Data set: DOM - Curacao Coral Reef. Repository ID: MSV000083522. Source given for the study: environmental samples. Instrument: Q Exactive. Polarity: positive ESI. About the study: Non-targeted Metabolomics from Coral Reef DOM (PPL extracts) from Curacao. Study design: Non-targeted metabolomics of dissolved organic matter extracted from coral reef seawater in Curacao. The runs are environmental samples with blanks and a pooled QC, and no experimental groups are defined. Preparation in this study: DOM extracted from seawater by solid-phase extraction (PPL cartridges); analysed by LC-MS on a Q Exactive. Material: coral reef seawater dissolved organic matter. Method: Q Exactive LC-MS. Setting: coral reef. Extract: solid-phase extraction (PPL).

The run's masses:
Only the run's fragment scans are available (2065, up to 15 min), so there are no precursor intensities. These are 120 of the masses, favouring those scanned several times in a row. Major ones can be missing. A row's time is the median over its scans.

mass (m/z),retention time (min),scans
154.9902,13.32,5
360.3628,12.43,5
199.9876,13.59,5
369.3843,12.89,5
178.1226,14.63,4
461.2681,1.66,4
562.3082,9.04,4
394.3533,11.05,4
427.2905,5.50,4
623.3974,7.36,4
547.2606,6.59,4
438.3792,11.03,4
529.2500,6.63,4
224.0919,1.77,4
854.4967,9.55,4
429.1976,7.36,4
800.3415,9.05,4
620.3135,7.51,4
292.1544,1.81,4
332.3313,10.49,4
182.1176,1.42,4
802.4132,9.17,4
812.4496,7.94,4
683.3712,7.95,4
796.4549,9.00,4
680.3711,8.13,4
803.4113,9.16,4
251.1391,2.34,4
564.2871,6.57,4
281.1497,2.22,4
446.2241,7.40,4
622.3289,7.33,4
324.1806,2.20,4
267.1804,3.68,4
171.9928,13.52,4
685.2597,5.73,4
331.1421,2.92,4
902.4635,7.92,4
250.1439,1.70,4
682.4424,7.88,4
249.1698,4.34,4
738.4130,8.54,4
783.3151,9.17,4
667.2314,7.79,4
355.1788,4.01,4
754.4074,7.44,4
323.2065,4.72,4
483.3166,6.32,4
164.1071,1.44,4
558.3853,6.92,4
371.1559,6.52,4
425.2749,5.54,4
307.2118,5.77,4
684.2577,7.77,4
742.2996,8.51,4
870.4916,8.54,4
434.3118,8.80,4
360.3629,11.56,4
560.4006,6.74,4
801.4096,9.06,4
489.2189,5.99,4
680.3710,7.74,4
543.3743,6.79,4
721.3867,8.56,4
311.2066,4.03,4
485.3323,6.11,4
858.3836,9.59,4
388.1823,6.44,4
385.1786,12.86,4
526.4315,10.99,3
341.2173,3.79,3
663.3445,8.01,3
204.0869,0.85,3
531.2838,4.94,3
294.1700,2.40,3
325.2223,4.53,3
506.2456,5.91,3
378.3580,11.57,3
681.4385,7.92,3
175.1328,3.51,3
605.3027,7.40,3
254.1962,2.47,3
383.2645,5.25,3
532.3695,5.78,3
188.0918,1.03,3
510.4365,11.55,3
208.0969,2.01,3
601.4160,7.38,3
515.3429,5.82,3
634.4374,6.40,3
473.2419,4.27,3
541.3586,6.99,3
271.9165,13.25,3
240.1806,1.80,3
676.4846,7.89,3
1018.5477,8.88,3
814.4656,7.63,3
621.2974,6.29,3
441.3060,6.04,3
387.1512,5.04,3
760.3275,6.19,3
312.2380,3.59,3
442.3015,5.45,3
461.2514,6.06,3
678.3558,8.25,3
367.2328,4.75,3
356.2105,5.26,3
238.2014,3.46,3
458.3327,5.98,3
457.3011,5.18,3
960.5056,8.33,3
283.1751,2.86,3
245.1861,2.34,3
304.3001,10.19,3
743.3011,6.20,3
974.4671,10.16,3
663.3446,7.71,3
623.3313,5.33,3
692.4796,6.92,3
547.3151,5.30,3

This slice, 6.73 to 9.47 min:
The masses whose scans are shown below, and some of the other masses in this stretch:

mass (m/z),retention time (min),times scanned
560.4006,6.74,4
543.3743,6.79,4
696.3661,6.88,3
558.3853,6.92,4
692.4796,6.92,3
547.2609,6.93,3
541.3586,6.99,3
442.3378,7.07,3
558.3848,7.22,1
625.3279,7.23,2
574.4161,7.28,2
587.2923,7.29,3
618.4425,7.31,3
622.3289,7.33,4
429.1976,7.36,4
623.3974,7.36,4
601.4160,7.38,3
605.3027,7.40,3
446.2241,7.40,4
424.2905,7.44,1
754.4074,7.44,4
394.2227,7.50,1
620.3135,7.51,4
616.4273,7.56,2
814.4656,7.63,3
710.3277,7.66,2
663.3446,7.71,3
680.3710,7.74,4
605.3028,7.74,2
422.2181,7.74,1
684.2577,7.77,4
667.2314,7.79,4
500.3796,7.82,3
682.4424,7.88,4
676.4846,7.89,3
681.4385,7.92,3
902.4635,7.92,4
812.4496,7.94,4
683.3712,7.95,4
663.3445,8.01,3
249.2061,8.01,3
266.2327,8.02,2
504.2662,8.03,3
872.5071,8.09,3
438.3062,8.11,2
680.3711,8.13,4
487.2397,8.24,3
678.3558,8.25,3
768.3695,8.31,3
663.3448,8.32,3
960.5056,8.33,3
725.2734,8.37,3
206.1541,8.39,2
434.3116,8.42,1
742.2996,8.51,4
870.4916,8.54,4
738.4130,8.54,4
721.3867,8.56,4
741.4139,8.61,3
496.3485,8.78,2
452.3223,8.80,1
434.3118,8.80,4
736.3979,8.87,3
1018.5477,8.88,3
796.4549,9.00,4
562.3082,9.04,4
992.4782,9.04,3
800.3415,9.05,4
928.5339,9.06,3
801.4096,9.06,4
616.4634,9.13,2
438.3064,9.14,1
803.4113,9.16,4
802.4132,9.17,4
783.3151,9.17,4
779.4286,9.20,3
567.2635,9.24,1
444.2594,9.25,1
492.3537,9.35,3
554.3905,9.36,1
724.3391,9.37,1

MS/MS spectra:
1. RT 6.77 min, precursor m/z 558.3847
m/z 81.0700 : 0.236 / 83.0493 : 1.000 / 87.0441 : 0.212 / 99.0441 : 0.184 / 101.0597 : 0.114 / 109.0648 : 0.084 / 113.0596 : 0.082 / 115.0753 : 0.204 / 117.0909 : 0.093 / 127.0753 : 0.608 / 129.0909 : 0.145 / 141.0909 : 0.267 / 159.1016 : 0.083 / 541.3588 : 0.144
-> Ion C26H56NO11+, likely [M+NH4]+ of C26H52O11; structure open.
Assigned peaks: 81.0700 = C6H9+; 83.0493 = C5H7O+; 87.0441 = C4H7O2+; 99.0441 = C5H7O2+; 101.0597 = C5H9O2+; 109.0648 = C7H9O+; 113.0596 = C6H9O2+; 115.0753 = C6H11O2+; 117.0909 = C6H13O2+; 127.0753 = C7H11O2+; 129.0909 = C7H13O2+; 141.0909 = C8H13O2+; 159.1016 = C8H15O3+; 541.3588 = C26H53O11+

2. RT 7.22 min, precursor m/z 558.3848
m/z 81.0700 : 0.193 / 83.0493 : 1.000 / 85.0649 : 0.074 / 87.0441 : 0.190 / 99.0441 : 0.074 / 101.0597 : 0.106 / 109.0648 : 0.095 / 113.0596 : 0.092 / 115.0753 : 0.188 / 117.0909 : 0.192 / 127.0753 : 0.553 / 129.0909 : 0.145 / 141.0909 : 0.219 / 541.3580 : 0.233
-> Ion C26H56NO11+, likely [M+NH4]+ of C26H52O11; structure open.
Assigned peaks: 81.0700 = C6H9+; 83.0493 = C5H7O+; 85.0649 = C5H9O+; 87.0441 = C4H7O2+; 99.0441 = C5H7O2+; 101.0597 = C5H9O2+; 109.0648 = C7H9O+; 113.0596 = C6H9O2+; 115.0753 = C6H11O2+; 117.0909 = C6H13O2+; 127.0753 = C7H11O2+; 129.0909 = C7H13O2+; 141.0909 = C8H13O2+; 541.3580 = C26H53O11+

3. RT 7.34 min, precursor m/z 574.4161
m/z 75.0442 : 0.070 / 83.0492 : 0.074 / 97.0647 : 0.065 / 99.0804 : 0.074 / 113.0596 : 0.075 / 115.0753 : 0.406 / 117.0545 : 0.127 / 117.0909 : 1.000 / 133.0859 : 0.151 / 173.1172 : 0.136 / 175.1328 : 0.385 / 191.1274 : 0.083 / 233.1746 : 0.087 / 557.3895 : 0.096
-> Ion C27H60NO11+, likely [M+NH4]+ of C27H56O11; structure open.
Assigned peaks: 75.0442 = C3H7O2+; 83.0492 = C5H7O+; 97.0647 = C6H9O+; 99.0804 = C6H11O+; 113.0596 = C6H9O2+; 115.0753 = C6H11O2+; 117.0545 = C5H9O3+; 117.0909 = C6H13O2+; 133.0859 = C6H13O3+; 173.1172 = C9H17O3+; 175.1328 = C9H19O3+; 191.1274 = C9H19O4+; 233.1746 = C12H25O4+; 557.3895 = C27H57O11+

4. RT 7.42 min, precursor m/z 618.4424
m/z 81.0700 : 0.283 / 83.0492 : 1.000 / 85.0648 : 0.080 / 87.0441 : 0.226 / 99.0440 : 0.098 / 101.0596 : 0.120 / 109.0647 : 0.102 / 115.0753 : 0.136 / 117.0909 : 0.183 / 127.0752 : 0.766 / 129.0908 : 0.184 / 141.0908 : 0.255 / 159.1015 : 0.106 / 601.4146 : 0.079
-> Ion C29H64NO12+, likely [M+NH4]+ of C29H60O12; structure open.
Assigned peaks: 81.0700 = C6H9+; 83.0492 = C5H7O+; 85.0648 = C5H9O+; 87.0441 = C4H7O2+; 99.0440 = C5H7O2+; 101.0596 = C5H9O2+; 109.0647 = C7H9O+; 115.0753 = C6H11O2+; 117.0909 = C6H13O2+; 127.0752 = C7H11O2+; 129.0908 = C7H13O2+; 141.0908 = C8H13O2+; 159.1015 = C8H15O3+; 601.4146 = C29H61O12+

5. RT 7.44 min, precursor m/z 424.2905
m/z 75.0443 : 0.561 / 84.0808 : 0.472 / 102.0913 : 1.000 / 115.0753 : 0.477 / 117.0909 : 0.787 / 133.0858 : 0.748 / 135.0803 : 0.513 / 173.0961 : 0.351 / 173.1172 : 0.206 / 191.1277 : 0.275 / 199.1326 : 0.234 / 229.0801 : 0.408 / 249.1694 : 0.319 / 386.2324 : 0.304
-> The ion is C20H42NO8+.
Assigned peaks: 75.0443 = C3H7O2+; 115.0753 = C6H11O2+; 117.0909 = C6H13O2+; 133.0858 = C6H13O3+; 135.0803 = C9H11O+; 173.0961 = C12H13O+; 173.1172 = C9H17O3+; 191.1277 = C9H19O4+; 199.1326 = C11H19O3+; 249.1694 = C12H25O5+

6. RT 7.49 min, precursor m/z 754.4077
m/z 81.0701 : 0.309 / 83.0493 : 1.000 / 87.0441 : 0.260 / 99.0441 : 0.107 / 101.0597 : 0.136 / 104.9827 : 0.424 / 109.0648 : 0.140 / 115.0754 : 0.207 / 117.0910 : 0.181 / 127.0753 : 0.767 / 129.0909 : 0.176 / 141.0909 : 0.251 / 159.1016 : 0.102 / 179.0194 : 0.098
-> Formula only (level 4): C45H59N3O3S2, [M+H]+.
Assigned peaks: 81.0701 = C6H9+; 83.0493 = C5H7O+; 87.0441 = C4H7O2+; 99.0441 = C5H7O2+; 101.0597 = C5H9O2+; 104.9827 = C3H5S2+; 109.0648 = C7H9O+; 115.0754 = C6H11O2+; 117.0910 = C6H13O2+; 127.0753 = C7H11O2+; 129.0909 = C7H13O2+; 141.0909 = C8H13O2+; 159.1016 = C8H15O3+; 179.0194 = C6H11O2S2+

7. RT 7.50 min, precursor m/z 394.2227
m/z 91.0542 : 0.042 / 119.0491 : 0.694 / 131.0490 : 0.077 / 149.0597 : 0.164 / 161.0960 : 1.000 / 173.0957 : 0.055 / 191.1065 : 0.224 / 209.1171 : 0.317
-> The ion is C21H32NO6+. Class: Benzene and substituted derivatives.
Assigned peaks: 91.0542 = C7H7+; 119.0491 = C8H7O+; 131.0490 = C9H7O+; 149.0597 = C9H9O2+; 161.0960 = C11H13O+; 173.0957 = C12H13O+; 191.1065 = C12H15O2+; 209.1171 = C12H17O3+

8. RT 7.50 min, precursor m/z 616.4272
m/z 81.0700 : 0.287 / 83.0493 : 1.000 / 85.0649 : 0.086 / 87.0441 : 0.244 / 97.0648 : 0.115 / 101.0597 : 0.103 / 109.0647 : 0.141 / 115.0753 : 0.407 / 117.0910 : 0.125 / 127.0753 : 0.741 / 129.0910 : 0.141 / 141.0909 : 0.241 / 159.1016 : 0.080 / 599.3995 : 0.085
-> Ion C29H62NO12+, likely [M+NH4]+ of C29H58O12; structure open.
Assigned peaks: 81.0700 = C6H9+; 83.0493 = C5H7O+; 85.0649 = C5H9O+; 87.0441 = C4H7O2+; 97.0648 = C6H9O+; 101.0597 = C5H9O2+; 109.0647 = C7H9O+; 115.0753 = C6H11O2+; 117.0910 = C6H13O2+; 127.0753 = C7H11O2+; 129.0910 = C7H13O2+; 141.0909 = C8H13O2+; 159.1016 = C8H15O3+; 599.3995 = C29H59O12+

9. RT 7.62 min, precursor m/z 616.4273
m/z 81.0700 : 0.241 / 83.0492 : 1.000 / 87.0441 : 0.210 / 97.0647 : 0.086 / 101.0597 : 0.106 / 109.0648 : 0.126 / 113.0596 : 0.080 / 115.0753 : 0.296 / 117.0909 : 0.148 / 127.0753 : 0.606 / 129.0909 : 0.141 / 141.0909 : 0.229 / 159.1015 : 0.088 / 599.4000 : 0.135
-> Ion C29H62NO12+, likely [M+NH4]+ of C29H58O12; structure open.
Assigned peaks: 81.0700 = C6H9+; 83.0492 = C5H7O+; 87.0441 = C4H7O2+; 97.0647 = C6H9O+; 101.0597 = C5H9O2+; 109.0648 = C7H9O+; 113.0596 = C6H9O2+; 115.0753 = C6H11O2+; 117.0909 = C6H13O2+; 127.0753 = C7H11O2+; 129.0909 = C7H13O2+; 141.0909 = C8H13O2+; 159.1015 = C8H15O3+; 599.4000 = C29H59O12+

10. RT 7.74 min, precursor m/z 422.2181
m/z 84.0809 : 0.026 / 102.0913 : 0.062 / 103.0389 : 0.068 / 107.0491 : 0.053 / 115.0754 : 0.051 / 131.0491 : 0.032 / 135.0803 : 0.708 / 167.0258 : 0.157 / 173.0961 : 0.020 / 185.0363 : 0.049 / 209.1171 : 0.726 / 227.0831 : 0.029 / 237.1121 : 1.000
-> Ion C22H32NO7+, likely [M+NH4]+ of C22H28O7; structure open. Class: Benzene and substituted derivatives.
Possible structures for C22H28O7 [M+NH4]+ (probability): CC(C)(c1ccc(OCC(O)CO)cc1)c1ccc(OCC(O)COC=O)cc1 (in silico) 19%; CC(C)(c1ccc(OCC(O)CO)cc1)c1ccc(OCC(CO)OC=O)cc1 (in silico) 3%; not listed 78%
Assigned peaks: 103.0389 = C4H7O3+; 107.0491 = C7H7O+; 115.0754 = C6H11O2+; 135.0803 = C9H11O+; 209.1171 = C12H17O3+; 237.1121 = C13H17O4+

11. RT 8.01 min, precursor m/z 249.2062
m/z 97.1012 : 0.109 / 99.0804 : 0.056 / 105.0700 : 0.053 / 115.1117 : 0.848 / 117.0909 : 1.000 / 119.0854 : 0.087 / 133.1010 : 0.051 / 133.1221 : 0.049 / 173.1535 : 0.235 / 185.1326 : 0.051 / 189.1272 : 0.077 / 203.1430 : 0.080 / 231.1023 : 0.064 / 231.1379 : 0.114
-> Ion C13H29O4+, likely [M+H]+ of C13H28O4; structure open. Class: Organooxygen compounds.
Assigned peaks: 97.1012 = C7H13+; 99.0804 = C6H11O+; 105.0700 = C8H9+; 115.1117 = C7H15O+; 117.0909 = C6H13O2+; 119.0854 = C9H11+; 133.1010 = C10H13+; 133.1221 = C7H17O2+; 173.1535 = C10H21O2+

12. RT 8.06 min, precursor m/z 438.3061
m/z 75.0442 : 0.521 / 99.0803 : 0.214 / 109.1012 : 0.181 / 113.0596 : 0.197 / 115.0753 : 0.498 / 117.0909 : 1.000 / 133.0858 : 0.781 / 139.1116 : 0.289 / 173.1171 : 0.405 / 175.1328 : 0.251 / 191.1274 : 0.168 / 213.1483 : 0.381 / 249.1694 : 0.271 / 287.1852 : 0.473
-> Ion C21H44NO8+, likely [M+NH4]+ of C21H40O8; structure open.
Assigned peaks: 75.0442 = C3H7O2+; 99.0803 = C6H11O+; 109.1012 = C8H13+; 113.0596 = C6H9O2+; 115.0753 = C6H11O2+; 117.0909 = C6H13O2+; 133.0858 = C6H13O3+; 139.1116 = C9H15O+; 173.1171 = C9H17O3+; 175.1328 = C9H19O3+; 191.1274 = C9H19O4+; 213.1483 = C12H21O3+; 249.1694 = C12H25O5+

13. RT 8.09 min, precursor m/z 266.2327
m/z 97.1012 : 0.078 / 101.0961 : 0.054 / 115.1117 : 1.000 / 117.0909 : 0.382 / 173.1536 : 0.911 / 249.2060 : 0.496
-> Comes out with scan 11, and together they fit one molecule, C13H28O4, as [M+H]+ there and [M+NH4]+ here. [M+NH4]+ of C13H28O4, probably Tri(propylene glycol) butyl ether, CCCCOCC(C)OCC(C)OCC(C)O. Class: Organooxygen compounds.
Possible structures for C13H28O4 [M+NH4]+ (probability): Tri(propylene glycol) butyl ether, CCCCOCC(C)OCC(C)OCC(C)O 71%; 3-[3-(3-butoxypropoxy)propoxy]propan-1-ol, CCCCOCCCOCCCOCCCO 8%; not listed 21%
Assigned peaks: 97.1012 = C7H13+; 101.0961 = C6H13O+; 115.1117 = C7H15O+ (*C(C)COCCCC); 117.0909 = C6H13O2+ (*CC(C)OCC(C)O); 173.1536 = C10H21O2+ (*C(C)COC(C)COCCCC); 249.2060 = C13H29O4+

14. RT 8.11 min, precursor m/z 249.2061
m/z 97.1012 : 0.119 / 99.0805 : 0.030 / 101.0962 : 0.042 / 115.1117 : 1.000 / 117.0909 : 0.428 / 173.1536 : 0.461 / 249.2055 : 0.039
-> Comes out with scan 13, and together they fit one molecule, C13H28O4, as [M+NH4]+ there and [M+H]+ here. The ion is then C13H29O4+.
Assigned peaks: 97.1012 = C7H13+; 101.0962 = C6H13O+; 115.1117 = C7H15O+; 117.0909 = C6H13O2+; 173.1536 = C10H21O2+; 249.2055 = C13H29O4+ precursor

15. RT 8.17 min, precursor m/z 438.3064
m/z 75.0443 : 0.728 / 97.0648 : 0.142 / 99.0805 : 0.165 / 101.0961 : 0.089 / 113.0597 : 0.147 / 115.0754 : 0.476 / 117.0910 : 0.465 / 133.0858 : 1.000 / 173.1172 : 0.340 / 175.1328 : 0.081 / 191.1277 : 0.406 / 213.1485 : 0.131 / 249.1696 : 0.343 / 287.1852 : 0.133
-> Ion C21H44NO8+, likely [M+NH4]+ of C21H40O8; structure open.
Assigned peaks: 75.0443 = C3H7O2+; 97.0648 = C6H9O+; 99.0805 = C6H11O+; 101.0961 = C6H13O+; 113.0597 = C6H9O2+; 115.0754 = C6H11O2+; 117.0910 = C6H13O2+; 133.0858 = C6H13O3+; 173.1172 = C9H17O3+; 175.1328 = C9H19O3+; 191.1277 = C9H19O4+; 213.1485 = C12H21O3+; 249.1696 = C12H25O5+

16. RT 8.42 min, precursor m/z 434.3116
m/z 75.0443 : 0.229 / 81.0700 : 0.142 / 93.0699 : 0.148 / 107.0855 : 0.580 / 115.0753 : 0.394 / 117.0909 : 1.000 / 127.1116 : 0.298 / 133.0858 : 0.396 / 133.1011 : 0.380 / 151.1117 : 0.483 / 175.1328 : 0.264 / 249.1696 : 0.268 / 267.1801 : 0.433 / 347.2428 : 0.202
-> Ion C22H44NO7+, likely [M+NH4]+ of C22H40O7; structure open.
Assigned peaks: 75.0443 = C3H7O2+; 81.0700 = C6H9+; 93.0699 = C7H9+; 107.0855 = C8H11+; 115.0753 = C6H11O2+; 117.0909 = C6H13O2+; 127.1116 = C8H15O+; 133.0858 = C6H13O3+; 133.1011 = C10H13+; 151.1117 = C10H15O+; 175.1328 = C9H19O3+; 249.1696 = C12H25O5+; 267.1801 = C12H27O6+; 347.2428 = C18H35O6+

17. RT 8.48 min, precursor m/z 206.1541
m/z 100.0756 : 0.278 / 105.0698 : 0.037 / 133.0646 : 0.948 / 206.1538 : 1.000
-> Ion C13H20NO+, likely [M+H]+ of C13H19NO; structure open. Class: Benzene and substituted derivatives.
Assigned peaks: 100.0756 = C5H10NO+; 133.0646 = C9H9O+; 206.1538 = C13H20NO+ precursor

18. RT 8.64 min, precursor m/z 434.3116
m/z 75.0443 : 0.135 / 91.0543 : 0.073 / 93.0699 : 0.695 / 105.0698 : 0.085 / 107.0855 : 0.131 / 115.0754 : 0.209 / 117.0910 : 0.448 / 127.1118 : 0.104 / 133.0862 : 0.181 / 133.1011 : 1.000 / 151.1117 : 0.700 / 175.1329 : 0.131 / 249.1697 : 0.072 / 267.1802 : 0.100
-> Ion C22H44NO7+, likely [M+NH4]+ of C22H40O7; structure open.
Assigned peaks: 75.0443 = C3H7O2+; 91.0543 = C7H7+; 93.0699 = C7H9+; 105.0698 = C8H9+; 107.0855 = C8H11+; 115.0754 = C6H11O2+; 117.0910 = C6H13O2+; 127.1118 = C8H15O+; 133.0862 = C6H13O3+; 133.1011 = C10H13+; 151.1117 = C10H15O+; 175.1329 = C9H19O3+; 249.1697 = C12H25O5+; 267.1802 = C12H27O6+

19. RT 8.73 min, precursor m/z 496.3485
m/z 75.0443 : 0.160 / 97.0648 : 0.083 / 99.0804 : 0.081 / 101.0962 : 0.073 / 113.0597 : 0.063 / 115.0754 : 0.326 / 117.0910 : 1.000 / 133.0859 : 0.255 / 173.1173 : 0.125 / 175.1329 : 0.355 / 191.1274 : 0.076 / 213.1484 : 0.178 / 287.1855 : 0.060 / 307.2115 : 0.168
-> Ion C24H50NO9+, likely [M+NH4]+ of C24H46O9; structure open.
Assigned peaks: 75.0443 = C3H7O2+; 97.0648 = C6H9O+; 99.0804 = C6H11O+; 101.0962 = C6H13O+; 113.0597 = C6H9O2+; 115.0754 = C6H11O2+; 117.0910 = C6H13O2+; 133.0859 = C6H13O3+; 173.1173 = C9H17O3+; 175.1329 = C9H19O3+; 191.1274 = C9H19O4+; 213.1484 = C12H21O3+; 307.2115 = C15H31O6+

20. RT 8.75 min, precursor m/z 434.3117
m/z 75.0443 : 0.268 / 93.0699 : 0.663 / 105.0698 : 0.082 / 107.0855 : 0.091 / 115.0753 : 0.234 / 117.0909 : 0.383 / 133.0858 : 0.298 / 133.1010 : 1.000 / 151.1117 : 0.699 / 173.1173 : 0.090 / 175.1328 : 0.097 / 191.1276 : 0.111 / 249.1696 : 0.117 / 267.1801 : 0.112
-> Ion C22H44NO7+, likely [M+NH4]+ of C22H40O7; structure open.
Assigned peaks: 75.0443 = C3H7O2+; 93.0699 = C7H9+; 105.0698 = C8H9+; 107.0855 = C8H11+; 115.0753 = C6H11O2+; 117.0909 = C6H13O2+; 133.0858 = C6H13O3+; 133.1010 = C10H13+; 151.1117 = C10H15O+; 173.1173 = C9H17O3+; 175.1328 = C9H19O3+; 191.1276 = C9H19O4+; 249.1696 = C12H25O5+; 267.1801 = C12H27O6+

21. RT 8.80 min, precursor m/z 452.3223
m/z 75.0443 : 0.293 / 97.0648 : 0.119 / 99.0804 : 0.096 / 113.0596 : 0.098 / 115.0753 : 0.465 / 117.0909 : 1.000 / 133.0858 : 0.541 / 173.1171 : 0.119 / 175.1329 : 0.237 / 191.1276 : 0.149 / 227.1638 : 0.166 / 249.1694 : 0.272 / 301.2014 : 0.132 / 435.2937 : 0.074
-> Ion C22H46NO8+, likely [M+NH4]+ of C22H42O8; structure open.
Assigned peaks: 75.0443 = C3H7O2+; 97.0648 = C6H9O+; 99.0804 = C6H11O+; 113.0596 = C6H9O2+; 115.0753 = C6H11O2+; 117.0909 = C6H13O2+; 133.0858 = C6H13O3+; 173.1171 = C9H17O3+; 175.1329 = C9H19O3+; 191.1276 = C9H19O4+; 227.1638 = C13H23O3+; 249.1694 = C12H25O5+

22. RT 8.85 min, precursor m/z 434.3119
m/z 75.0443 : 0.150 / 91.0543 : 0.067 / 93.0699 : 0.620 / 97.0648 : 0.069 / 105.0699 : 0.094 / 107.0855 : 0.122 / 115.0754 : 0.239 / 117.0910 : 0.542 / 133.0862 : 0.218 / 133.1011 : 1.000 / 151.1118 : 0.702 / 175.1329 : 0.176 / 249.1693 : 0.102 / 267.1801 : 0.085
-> Ion C22H44NO7+, likely [M+NH4]+ of C22H40O7; structure open.
Assigned peaks: 75.0443 = C3H7O2+; 91.0543 = C7H7+; 93.0699 = C7H9+; 97.0648 = C6H9O+; 105.0699 = C8H9+; 107.0855 = C8H11+; 115.0754 = C6H11O2+; 117.0910 = C6H13O2+; 133.0862 = C6H13O3+; 133.1011 = C10H13+; 151.1118 = C10H15O+; 175.1329 = C9H19O3+; 249.1693 = C12H25O5+; 267.1801 = C12H27O6+

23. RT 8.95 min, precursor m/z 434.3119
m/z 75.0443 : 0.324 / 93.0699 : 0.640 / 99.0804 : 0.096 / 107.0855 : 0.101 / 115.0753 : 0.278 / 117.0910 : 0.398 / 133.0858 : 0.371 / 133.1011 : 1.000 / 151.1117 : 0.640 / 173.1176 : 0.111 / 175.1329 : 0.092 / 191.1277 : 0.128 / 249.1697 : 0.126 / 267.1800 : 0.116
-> Ion C22H44NO7+, likely [M+NH4]+ of C22H40O7; structure open.
Assigned peaks: 75.0443 = C3H7O2+; 93.0699 = C7H9+; 99.0804 = C6H11O+; 107.0855 = C8H11+; 115.0753 = C6H11O2+; 117.0910 = C6H13O2+; 133.0858 = C6H13O3+; 133.1011 = C10H13+; 151.1117 = C10H15O+; 173.1176 = C9H17O3+; 175.1329 = C9H19O3+; 191.1277 = C9H19O4+; 249.1697 = C12H25O5+; 267.1800 = C12H27O6+

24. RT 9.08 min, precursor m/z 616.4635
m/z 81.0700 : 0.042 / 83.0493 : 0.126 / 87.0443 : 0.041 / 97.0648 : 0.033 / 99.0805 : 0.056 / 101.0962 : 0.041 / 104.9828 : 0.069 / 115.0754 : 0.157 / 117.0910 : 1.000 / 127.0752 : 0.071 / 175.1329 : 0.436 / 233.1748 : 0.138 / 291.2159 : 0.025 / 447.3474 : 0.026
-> [M+NH4]+ of C30H62O11: PPG (10), CC(O)COC(C)COC(C)COC(C)COC(C)COC(C)COC(C)COC(C)COC(C)COC(C)CO, or an isomer much like it. Class: Organooxygen compounds.
Possible structures for C30H62O11 [M+NH4]+ (probability): PPG (10), CC(O)COC(C)COC(C)COC(C)COC(C)COC(C)COC(C)COC(C)COC(C)COC(C)CO 47%; CC(O)COC(C)COC(C)COC(C)COC(C)COCC(C)OCC(C)OCC(C)OCC(C)OCC(C)O 10%; not listed 43%
Assigned peaks: 81.0700 = C6H9+; 83.0493 = C5H7O+; 87.0443 = C4H7O2+; 99.0805 = C6H11O+; 101.0962 = C6H13O+; 104.9828 = C2HO5+; 115.0754 = C6H11O2+; 117.0910 = C6H13O2+; 127.0752 = C7H11O2+; 175.1329 = C9H19O3+; 233.1748 = C12H25O4+

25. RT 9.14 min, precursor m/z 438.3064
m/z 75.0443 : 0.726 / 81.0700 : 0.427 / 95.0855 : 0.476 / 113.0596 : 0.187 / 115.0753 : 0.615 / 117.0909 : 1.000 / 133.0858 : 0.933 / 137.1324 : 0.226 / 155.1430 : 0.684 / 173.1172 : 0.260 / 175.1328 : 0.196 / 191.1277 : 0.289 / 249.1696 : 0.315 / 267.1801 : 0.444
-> Ion C21H44NO8+, likely [M+NH4]+ of C21H40O8; structure open.
Assigned peaks: 75.0443 = C3H7O2+; 81.0700 = C6H9+; 95.0855 = C7H11+; 113.0596 = C6H9O2+; 115.0753 = C6H11O2+; 117.0909 = C6H13O2+; 133.0858 = C6H13O3+; 137.1324 = C10H17+; 155.1430 = C10H19O+; 173.1172 = C9H17O3+; 175.1328 = C9H19O3+; 191.1277 = C9H19O4+; 249.1696 = C12H25O5+; 267.1801 = C12H27O6+

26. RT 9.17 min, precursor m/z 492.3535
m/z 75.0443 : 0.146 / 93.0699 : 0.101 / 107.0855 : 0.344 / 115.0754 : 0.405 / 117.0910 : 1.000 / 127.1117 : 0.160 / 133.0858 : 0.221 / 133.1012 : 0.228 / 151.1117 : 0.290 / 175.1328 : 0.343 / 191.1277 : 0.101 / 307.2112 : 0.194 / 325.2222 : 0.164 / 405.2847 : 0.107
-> Ion C25H50NO8+, likely [M+NH4]+ of C25H46O8; structure open.
Assigned peaks: 75.0443 = C3H7O2+; 93.0699 = C7H9+; 107.0855 = C8H11+; 115.0754 = C6H11O2+; 117.0910 = C6H13O2+; 127.1117 = C8H15O+; 133.0858 = C6H13O3+; 133.1012 = C10H13+; 151.1117 = C10H15O+; 175.1328 = C9H19O3+; 191.1277 = C9H19O4+; 307.2112 = C15H31O6+; 325.2222 = C15H33O7+; 405.2847 = C21H41O7+

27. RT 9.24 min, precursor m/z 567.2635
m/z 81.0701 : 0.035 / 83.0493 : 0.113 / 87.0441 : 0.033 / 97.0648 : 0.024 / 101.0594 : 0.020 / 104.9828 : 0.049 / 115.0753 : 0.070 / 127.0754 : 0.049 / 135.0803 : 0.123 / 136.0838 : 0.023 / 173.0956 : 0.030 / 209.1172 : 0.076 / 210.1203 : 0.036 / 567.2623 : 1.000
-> Low-mass fragments fit 173.0956 C12H13O+, 135.0803 C9H11O+, 127.0754 C7H11O2+, 115.0753 C6H11O2+, 101.0594 C5H9O2+, 97.0648 C6H9O+, 87.0441 C4H7O2+, 83.0493 C5H7O+, 81.0701 C6H9+. No confident formula. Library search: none.

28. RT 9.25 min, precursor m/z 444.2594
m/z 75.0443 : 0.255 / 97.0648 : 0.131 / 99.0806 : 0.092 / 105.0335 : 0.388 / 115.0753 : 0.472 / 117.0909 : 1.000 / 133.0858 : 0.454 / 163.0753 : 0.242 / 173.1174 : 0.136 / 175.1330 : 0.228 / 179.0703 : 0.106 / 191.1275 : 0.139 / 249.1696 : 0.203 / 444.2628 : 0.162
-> Ion C22H38NO8+, likely [M+NH4]+ of C22H34O8; structure open.
Assigned peaks: 75.0443 = C3H7O2+; 97.0648 = C6H9O+; 99.0806 = C6H11O+; 105.0335 = C7H5O+; 115.0753 = C6H11O2+; 117.0909 = C6H13O2+; 133.0858 = C6H13O3+; 163.0753 = C10H11O2+; 173.1174 = C9H17O3+; 175.1330 = C9H19O3+; 179.0703 = C10H11O3+; 191.1275 = C9H19O4+; 249.1696 = C12H25O5+; 444.2628 = C22H38NO8+ precursor

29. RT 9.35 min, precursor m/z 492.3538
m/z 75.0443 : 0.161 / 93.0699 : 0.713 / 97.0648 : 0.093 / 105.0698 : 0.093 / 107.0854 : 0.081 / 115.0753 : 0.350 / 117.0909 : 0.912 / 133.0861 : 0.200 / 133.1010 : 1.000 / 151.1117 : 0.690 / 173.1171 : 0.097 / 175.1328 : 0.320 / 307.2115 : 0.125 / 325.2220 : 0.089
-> Ion C25H50NO8+, likely [M+NH4]+ of C25H46O8; structure open.
Assigned peaks: 75.0443 = C3H7O2+; 93.0699 = C7H9+; 97.0648 = C6H9O+; 105.0698 = C8H9+; 107.0854 = C8H11+; 115.0753 = C6H11O2+; 117.0909 = C6H13O2+; 133.0861 = C6H13O3+; 133.1010 = C10H13+; 151.1117 = C10H15O+; 173.1171 = C9H17O3+; 175.1328 = C9H19O3+; 307.2115 = C15H31O6+; 325.2220 = C15H33O7+

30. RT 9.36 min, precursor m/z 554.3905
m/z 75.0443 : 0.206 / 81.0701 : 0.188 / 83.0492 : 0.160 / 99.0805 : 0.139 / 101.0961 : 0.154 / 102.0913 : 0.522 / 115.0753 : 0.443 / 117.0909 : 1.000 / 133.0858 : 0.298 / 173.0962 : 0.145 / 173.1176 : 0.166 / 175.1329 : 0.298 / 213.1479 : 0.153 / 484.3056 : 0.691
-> The ion is C27H56NO10+.
Assigned peaks: 75.0443 = C3H7O2+; 81.0701 = C6H9+; 83.0492 = C5H7O+; 99.0805 = C6H11O+; 101.0961 = C6H13O+; 115.0753 = C6H11O2+; 117.0909 = C6H13O2+; 133.0858 = C6H13O3+; 173.0962 = C12H13O+; 173.1176 = C9H17O3+; 175.1329 = C9H19O3+; 213.1479 = C12H21O3+

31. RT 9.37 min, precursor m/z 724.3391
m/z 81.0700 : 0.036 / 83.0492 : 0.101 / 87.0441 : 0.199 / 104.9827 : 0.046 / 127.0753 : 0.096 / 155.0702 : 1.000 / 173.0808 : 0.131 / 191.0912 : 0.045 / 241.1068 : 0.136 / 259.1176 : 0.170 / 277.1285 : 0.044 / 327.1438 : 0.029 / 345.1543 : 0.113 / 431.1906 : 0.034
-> Ion C32H54NO17+, likely [M+NH4]+ of C32H50O17; structure open. Class: Carboxylic acids and derivatives.
Possible structures for C32H50O17 [M+NH4]+ (probability): CC(O)CC(=O)OC(C)CC(=O)OC(C)CC(=O)OC(C)CC(=O)OC(C)CC(=O)OC(C)CC(=O)OC(C)CC(=O)OC(C)CC(=O)O (in silico) 24%; not listed 76%
Assigned peaks: 83.0492 = C5H7O+; 87.0441 = C4H7O2+; 104.9827 = C2HO5+; 127.0753 = C7H11O2+; 155.0702 = C8H11O3+; 173.0808 = C8H13O4+; 191.0912 = C8H15O5+; 241.1068 = C12H17O5+; 259.1176 = C12H19O6+; 277.1285 = C12H21O7+; 345.1543 = C16H25O8+

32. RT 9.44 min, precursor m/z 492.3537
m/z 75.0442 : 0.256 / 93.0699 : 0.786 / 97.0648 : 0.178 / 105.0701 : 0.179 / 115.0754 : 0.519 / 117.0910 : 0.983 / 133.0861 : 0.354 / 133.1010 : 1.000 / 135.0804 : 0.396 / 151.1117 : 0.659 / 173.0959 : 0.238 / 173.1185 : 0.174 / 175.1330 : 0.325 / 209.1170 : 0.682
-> Ion C25H50NO8+, likely [M+NH4]+ of C25H46O8; structure open.
Assigned peaks: 75.0442 = C3H7O2+; 93.0699 = C7H9+; 97.0648 = C6H9O+; 105.0701 = C8H9+; 115.0754 = C6H11O2+; 117.0910 = C6H13O2+; 133.0861 = C6H13O3+; 133.1010 = C10H13+; 135.0804 = C9H11O+; 151.1117 = C10H15O+; 173.0959 = C12H13O+; 175.1330 = C9H19O3+; 209.1170 = C12H17O3+

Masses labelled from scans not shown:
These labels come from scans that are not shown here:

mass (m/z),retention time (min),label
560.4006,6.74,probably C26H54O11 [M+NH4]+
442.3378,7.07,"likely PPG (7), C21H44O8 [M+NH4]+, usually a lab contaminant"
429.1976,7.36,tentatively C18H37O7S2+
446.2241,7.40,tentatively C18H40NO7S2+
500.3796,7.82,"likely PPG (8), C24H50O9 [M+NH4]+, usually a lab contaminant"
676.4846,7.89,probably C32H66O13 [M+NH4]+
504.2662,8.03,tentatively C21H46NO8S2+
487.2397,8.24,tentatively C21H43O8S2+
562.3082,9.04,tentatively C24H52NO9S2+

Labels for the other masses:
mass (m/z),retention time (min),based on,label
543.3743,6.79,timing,probably [M+H]+ of the molecule that gives 560.4006 (C26H54O11)
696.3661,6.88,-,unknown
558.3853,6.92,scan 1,probably C26H52O11 [M+NH4]+
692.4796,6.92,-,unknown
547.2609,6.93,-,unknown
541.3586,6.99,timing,probably [M+H]+ of the molecule that gives 558.3853 (C26H52O11)
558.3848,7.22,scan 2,probably C26H52O11 [M+NH4]+
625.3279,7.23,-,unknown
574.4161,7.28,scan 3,probably C27H56O11 [M+NH4]+
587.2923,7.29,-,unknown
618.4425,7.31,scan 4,probably C29H60O12 [M+NH4]+
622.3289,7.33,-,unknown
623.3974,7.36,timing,probably [M+Na]+ of the molecule that gives 618.4425 (C29H60O12)
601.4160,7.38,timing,probably [M+H]+ of the molecule that gives 618.4425 (C29H60O12)
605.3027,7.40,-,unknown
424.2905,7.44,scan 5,C20H42NO8+
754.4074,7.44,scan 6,probably C45H59N3O3S2 [M+H]+
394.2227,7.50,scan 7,C21H32NO6+
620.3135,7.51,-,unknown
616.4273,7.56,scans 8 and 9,probably C29H58O12 [M+NH4]+
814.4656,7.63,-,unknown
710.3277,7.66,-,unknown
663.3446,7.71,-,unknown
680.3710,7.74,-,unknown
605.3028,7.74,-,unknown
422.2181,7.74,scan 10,probably C22H28O7 [M+NH4]+
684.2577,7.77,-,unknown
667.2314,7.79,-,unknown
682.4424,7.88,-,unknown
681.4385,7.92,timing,probably [M+Na]+ of the molecule that gives 676.4846 (C32H66O13)
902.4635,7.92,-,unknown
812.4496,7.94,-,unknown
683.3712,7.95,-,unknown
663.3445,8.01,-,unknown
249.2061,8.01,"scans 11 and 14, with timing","probably [M+H]+ of the molecule that gives 266.2327 (likely Tri(propylene glycol) butyl ether), usually a lab contaminant"
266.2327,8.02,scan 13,"likely Tri(propylene glycol) butyl ether, C13H28O4 [M+NH4]+, usually a lab contaminant"
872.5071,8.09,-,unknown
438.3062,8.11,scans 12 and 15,probably C21H40O8 [M+NH4]+
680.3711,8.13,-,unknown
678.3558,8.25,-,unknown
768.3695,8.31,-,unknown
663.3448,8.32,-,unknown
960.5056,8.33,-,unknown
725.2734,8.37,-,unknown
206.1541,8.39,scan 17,probably C13H19NO [M+H]+
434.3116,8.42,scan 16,probably C22H40O7 [M+NH4]+
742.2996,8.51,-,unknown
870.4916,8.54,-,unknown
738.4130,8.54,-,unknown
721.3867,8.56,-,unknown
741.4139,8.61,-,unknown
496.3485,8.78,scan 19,probably C24H46O9 [M+NH4]+
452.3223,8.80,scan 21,probably C22H42O8 [M+NH4]+
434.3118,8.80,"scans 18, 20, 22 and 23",probably C22H40O7 [M+NH4]+
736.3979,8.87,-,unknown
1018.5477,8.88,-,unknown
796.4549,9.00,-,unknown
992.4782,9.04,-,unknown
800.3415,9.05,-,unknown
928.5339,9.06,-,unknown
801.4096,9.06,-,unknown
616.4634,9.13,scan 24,"PPG (10) or an isomer, C30H62O11 [M+NH4]+, usually a lab contaminant"
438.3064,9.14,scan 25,probably C21H40O8 [M+NH4]+
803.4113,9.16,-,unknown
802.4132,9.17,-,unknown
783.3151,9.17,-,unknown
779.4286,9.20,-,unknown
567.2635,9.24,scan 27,unknown
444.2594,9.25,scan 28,probably C22H34O8 [M+NH4]+
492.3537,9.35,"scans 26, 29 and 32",probably C25H46O8 [M+NH4]+
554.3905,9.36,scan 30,C27H56NO10+
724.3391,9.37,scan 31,probably C32H50O17 [M+NH4]+

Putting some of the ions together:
- At 6.74 min, 2 masses probably come from one molecule, C26H54O11: 560.4006 [M+NH4]+ and 543.3743 [M+H]+.
- At 6.92 min, 2 masses probably come from one molecule, C26H52O11: 558.3853 [M+NH4]+ and 541.3586 [M+H]+.
- At 7.31 min, 3 masses probably come from one molecule, C29H60O12: 618.4425 [M+NH4]+, 601.4160 [M+H]+ and 623.3974 [M+Na]+.
- At 7.89 min, 2 masses probably come from one molecule, C32H66O13: 676.4846 [M+NH4]+ and 681.4385 [M+Na]+.
- At 8.02 min, 2 masses probably come from one molecule, likely Tri(propylene glycol) butyl ether (C13H28O4), usually a lab contaminant: 266.2327 [M+NH4]+ and 249.2061 [M+H]+.